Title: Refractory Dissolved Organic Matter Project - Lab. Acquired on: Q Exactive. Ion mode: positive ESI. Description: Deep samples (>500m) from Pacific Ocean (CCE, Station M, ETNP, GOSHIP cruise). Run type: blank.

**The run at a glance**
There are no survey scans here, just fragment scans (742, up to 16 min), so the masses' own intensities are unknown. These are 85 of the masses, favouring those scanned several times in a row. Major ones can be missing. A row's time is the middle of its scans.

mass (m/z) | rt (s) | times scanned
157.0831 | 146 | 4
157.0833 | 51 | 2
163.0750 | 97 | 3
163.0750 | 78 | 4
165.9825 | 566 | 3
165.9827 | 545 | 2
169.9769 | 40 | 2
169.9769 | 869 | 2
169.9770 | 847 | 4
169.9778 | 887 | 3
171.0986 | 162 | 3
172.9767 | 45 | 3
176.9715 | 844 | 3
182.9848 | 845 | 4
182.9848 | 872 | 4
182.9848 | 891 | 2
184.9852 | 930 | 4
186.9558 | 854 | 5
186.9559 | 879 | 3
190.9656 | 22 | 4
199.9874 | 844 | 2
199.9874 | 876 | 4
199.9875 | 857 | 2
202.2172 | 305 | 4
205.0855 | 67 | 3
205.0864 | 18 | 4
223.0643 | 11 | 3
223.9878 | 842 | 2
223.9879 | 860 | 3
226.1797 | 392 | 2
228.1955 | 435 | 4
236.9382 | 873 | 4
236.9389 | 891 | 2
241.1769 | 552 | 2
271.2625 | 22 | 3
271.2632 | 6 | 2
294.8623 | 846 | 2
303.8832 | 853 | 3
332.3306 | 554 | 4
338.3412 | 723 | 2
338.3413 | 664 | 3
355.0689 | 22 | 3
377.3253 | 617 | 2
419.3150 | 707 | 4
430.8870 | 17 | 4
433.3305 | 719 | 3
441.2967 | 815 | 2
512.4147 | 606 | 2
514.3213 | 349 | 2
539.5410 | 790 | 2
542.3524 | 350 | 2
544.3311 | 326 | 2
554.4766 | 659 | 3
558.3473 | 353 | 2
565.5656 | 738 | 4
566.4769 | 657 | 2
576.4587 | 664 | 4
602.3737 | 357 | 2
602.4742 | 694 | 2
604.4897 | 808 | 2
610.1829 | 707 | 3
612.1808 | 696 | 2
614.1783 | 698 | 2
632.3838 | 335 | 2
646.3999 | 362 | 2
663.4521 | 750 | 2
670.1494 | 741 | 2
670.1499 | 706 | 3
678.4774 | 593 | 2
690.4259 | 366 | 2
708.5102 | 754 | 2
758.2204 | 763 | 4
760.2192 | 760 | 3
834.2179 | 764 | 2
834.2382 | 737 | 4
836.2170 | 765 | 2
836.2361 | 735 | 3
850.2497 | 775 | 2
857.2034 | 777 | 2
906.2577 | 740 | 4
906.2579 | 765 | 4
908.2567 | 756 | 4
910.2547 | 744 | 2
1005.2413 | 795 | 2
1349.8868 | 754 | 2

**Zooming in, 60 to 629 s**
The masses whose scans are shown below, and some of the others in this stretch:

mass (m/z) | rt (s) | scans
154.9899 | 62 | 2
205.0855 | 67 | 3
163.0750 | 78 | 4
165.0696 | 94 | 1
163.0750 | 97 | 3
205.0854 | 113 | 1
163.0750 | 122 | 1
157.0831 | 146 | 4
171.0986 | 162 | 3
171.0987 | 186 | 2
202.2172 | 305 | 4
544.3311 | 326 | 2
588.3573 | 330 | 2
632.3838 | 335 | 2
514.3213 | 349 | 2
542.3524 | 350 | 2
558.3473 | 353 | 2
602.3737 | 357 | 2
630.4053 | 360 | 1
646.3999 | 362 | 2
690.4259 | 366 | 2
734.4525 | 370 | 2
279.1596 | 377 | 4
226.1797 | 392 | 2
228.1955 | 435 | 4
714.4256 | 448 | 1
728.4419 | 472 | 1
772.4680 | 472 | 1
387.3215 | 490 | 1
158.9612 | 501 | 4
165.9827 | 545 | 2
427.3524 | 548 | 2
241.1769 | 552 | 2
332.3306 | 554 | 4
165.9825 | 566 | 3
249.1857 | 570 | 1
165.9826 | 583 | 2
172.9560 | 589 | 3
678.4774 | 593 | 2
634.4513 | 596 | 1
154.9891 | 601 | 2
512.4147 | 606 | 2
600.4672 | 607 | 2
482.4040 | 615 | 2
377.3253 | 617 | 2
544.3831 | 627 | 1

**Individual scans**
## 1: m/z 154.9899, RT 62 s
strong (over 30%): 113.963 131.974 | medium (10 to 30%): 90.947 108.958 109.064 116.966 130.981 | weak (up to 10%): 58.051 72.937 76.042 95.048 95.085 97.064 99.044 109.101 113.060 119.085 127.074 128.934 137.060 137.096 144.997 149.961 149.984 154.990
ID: Likely inorganic or metal-containing ion. (p = 0.80)

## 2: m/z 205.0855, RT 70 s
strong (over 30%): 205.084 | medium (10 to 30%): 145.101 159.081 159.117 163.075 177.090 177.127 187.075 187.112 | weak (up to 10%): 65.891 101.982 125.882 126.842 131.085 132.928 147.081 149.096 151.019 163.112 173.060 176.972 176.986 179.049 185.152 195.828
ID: Composition C12H13O3+; not identified further.

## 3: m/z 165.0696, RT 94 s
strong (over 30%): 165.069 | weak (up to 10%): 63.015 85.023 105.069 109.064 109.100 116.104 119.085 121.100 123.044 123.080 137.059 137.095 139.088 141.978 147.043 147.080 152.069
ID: Not annotated.

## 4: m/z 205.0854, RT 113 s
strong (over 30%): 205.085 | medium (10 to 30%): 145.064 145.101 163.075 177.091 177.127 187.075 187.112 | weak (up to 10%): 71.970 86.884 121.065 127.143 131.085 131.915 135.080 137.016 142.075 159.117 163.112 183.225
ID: Best ion formula, uncertain: C12H13O3+.

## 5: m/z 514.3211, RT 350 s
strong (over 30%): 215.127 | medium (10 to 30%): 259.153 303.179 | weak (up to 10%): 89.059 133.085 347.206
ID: C23H48NO11+; most likely C23H44O11 as [M+NH4]+. No structure assigned. (p = 0.88).
Assigned peaks: 259.153: C13H23O5+ | 215.127: C11H19O4+ | 133.085: C6H13O3+ | 89.059: C4H9O2+
Chance of each structure for C23H44O11 [M+NH4]+: O=C(O)CCCCCCCC(=O)OCCOCCOCCOCCOCCOCCOCCO (in silico), p=15% | O=C(CCCCCCCC(=O)OCCOCCOCCOCCO)OCCOCCOCCO (in silico), p=7% | none of these, p=78%

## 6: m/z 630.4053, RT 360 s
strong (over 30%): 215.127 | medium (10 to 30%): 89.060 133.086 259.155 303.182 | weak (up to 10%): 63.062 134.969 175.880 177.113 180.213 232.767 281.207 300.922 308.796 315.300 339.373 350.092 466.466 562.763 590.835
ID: Best ion formula, uncertain: C29H60NO13+. The call may need more than this one scan. (p = 0.56).
Assigned peaks: 350.092: C9H20NO13+ | 303.182: C18H25NO3+• | 259.155: C16H21NO2+• | 215.127: C11H19O4+ | 133.086: C6H13O3+ | 89.060: C4H9O2+

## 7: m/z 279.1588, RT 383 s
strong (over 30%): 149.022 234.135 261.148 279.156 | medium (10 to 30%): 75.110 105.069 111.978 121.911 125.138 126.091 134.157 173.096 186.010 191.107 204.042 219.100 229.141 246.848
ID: C16H23O4+; most likely C16H22O4 as [M+H]+. No structure assigned.

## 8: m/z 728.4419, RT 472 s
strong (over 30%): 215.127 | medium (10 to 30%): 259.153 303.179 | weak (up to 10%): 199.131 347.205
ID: C34H66NO15+; most likely C34H62O15 as [M+NH4]+. No structure assigned. (p = 0.76).
Assigned peaks: 303.179: C15H27O6+ | 259.153: C13H23O5+ | 215.127: C11H19O4+
Chance of each structure for C34H62O15 [M+NH4]+: O=C(O)CCCCCCCC(=O)OCCOCCOCCOCCOCCOCCOCCOCCOC(=O)CCCCCCCC(=O)O (in silico), p=15% | none of these, p=85%

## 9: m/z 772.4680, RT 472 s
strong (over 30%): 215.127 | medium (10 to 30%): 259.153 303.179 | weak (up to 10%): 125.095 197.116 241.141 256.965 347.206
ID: Best ion formula, uncertain: C36H70NO16+. (p = 0.54).
Assigned peaks: 303.179: C15H27O6+ | 259.153: C13H23O5+ | 241.141: C13H21O4+ | 215.127: C11H19O4+ | 197.116: C11H17O3+
Chance of each structure for C36H66O16 [M+NH4]+: O=C(O)CCCCCCCC(=O)OCCOCCOCCOCCOCCOCCOCCOCCOCCOC(=O)CCCCCCCC(=O)O (in silico), p=15% | none of these, p=85%

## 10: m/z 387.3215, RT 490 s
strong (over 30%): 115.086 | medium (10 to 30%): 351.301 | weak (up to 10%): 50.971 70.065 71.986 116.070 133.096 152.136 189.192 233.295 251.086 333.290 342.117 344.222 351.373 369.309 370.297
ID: [M+H]+ of C21H42N2O4; a weak lead is 3-hydroxyhexadecanoyl ornithine, CCCCCCCCCCCCCC(O)CC(=O)NC(CCCN)C(=O)O or something close to it. (p = 0.55). Class: Carboxylic acids and derivatives.
Assigned peaks: 369.309: C21H41N2O3+ loss of H2O | 133.096: C5H13N2O2+ | 116.070: C5H10NO2+ | 115.086: C5H11N2O+ | 70.065: C4H8N+

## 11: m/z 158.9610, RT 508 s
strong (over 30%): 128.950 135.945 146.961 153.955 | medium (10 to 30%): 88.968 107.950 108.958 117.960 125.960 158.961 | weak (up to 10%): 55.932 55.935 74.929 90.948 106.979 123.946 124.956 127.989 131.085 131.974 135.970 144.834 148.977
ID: Likely inorganic or metal-containing ion. (p = 0.80)

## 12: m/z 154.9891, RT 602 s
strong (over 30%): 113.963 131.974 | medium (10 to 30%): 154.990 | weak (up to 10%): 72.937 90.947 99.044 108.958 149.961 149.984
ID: Likely inorganic or metal-containing ion. (p = 0.80)

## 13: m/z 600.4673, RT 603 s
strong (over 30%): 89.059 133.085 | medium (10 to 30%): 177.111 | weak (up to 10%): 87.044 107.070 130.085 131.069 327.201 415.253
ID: [M+NH4]+ of C30H62O10; a weak lead is Polidocanol, CCCCCCCCCCCCOCCOCCOCCOCCOCCOCCOCCOCCOCCO or something close to it. (p = 0.68). Class: Organooxygen compounds.
Assigned peaks: 415.253: C18H39O10+ | 327.201: C14H31O8+ | 177.111: C8H17O4+ | 133.085: C6H13O3+ | 107.070: C4H11O3+ | 89.059: C4H9O2+ | 87.044: C4H7O2+

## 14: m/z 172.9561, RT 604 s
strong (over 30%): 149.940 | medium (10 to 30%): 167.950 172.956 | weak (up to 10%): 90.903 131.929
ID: Likely inorganic or metal-containing ion. (p = 0.80)

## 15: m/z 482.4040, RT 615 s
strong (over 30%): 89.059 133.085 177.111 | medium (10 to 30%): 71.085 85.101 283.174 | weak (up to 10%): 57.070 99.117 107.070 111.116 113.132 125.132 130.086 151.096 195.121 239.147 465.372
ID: C25H56NO7+; most likely C25H52O7 as [M+NH4]+. No structure assigned. (p = 0.86).
Assigned peaks: 283.174: C12H27O7+ | 239.147: C10H23O6+ | 195.121: C8H19O5+ | 151.096: C6H15O4+ | 111.116: C8H15+ | 107.070: C4H11O3+ | 85.101: C6H13+ | 71.085: C5H11+ | 57.070: C4H9+
Chance of each structure for C25H52O7 [M+NH4]+: CCCCCCCCCCCCCOCCOCCOCCOCCOCCOCCO, p=27% | CCCCCCCCCCCC(C)OCCOCCOCCOCCOCCOCCO (in silico), p=8% | none of these, p=65%

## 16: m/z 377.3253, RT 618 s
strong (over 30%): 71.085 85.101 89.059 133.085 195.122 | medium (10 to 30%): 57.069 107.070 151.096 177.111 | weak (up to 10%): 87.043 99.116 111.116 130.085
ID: [M+H]+ of C21H44O5; a weak lead is 2-[2-[2-(2-tridecoxyethoxy)ethoxy]ethoxy]ethanol, CCCCCCCCCCCCCOCCOCCOCCOCCO or something close to it. (p = 0.58). Class: Organooxygen compounds.
Assigned peaks: 195.122: C8H19O5+ | 151.096: C6H15O4+ | 107.070: C4H11O3+ | 85.101: C6H13+ | 71.085: C5H11+ | 57.069: C4H9+

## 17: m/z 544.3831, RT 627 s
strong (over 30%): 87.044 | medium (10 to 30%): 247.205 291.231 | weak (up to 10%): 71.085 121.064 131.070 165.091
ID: Tentatively CCCCCCCCCc1ccc(OCCOCCOCCOCCOCCOCCOC(C)=O)cc1 (C29H50O8, [M+NH4]+). (p = 0.68). Class: Phenol ethers.
Assigned peaks: 291.231: C19H31O2+ | 247.205: C17H27O+ | 121.064: C8H9O+ | 87.044: C4H7O2+
Chance of each structure for C29H50O8 [M+NH4]+: CCCCCCCCCc1ccc(OCCOCCOCCOCCOCCOCCOC(C)=O)cc1, p=68% | CCCCCCCCCc1ccc(OCCOCCOCCOCCOCCOCCOCC=O)cc1, p=3% | none of these, p=29%

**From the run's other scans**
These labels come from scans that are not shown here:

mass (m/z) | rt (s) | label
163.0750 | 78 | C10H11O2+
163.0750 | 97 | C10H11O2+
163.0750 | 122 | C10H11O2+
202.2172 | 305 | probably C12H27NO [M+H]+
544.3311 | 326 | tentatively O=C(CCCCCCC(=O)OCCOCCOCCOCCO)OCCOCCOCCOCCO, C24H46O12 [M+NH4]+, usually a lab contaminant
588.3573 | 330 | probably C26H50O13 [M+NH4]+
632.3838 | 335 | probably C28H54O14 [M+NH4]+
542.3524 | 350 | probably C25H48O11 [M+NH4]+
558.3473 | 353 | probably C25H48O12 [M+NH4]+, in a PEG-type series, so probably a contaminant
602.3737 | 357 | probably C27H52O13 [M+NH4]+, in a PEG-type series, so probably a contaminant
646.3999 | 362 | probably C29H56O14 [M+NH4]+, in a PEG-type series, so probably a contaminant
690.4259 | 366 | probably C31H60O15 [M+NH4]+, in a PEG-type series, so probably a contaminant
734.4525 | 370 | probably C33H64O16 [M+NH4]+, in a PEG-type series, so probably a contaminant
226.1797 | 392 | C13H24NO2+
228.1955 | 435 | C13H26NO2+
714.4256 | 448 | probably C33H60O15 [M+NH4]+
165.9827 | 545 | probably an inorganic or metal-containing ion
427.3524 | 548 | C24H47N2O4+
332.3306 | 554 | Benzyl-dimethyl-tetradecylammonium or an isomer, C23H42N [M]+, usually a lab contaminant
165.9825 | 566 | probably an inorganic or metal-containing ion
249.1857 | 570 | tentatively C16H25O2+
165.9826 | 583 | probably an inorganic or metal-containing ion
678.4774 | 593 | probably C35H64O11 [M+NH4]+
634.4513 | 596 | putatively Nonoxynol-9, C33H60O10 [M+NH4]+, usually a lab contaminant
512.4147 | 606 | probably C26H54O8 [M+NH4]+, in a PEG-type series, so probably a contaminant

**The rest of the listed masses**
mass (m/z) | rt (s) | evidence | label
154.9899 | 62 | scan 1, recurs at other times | probably an inorganic or metal-containing ion (perhaps background, or a peak's tail)
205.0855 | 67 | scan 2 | probably C12H13O3+
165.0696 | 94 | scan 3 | not assigned
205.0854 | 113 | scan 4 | tentatively C12H13O3+
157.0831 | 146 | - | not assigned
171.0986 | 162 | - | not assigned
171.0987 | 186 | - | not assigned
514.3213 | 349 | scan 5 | probably C23H44O11 [M+NH4]+, in a PEG-type series, so probably a contaminant
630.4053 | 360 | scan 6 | tentatively C29H60NO13+
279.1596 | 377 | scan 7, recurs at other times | probably C16H22O4 [M+H]+ (perhaps background, or a peak's tail)
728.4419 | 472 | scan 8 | probably C34H62O15 [M+NH4]+
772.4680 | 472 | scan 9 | tentatively C36H70NO16+
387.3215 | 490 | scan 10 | tentatively 3-hydroxyhexadecanoyl ornithine or an isomer, C21H42N2O4 [M+H]+
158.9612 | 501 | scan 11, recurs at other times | probably an inorganic or metal-containing ion (perhaps background, or a peak's tail)
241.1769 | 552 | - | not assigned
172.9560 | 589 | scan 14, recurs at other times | probably an inorganic or metal-containing ion (perhaps background, or a peak's tail)
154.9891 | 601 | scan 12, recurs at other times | probably an inorganic or metal-containing ion (perhaps background, or a peak's tail)
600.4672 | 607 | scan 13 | tentatively Polidocanol or an isomer, C30H62O10 [M+NH4]+, usually a lab contaminant
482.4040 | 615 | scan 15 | probably C25H52O7 [M+NH4]+
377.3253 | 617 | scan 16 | tentatively 2-[2-[2-(2-tridecoxyethoxy)ethoxy]ethoxy]ethanol or an isomer, C21H44O5 [M+H]+, usually a lab contaminant
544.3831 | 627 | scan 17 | tentatively CCCCCCCCCc1ccc(OCCOCCOCCOCCOCCOCCOC(C)=O)cc1, C29H50O8 [M+NH4]+, usually a lab contaminant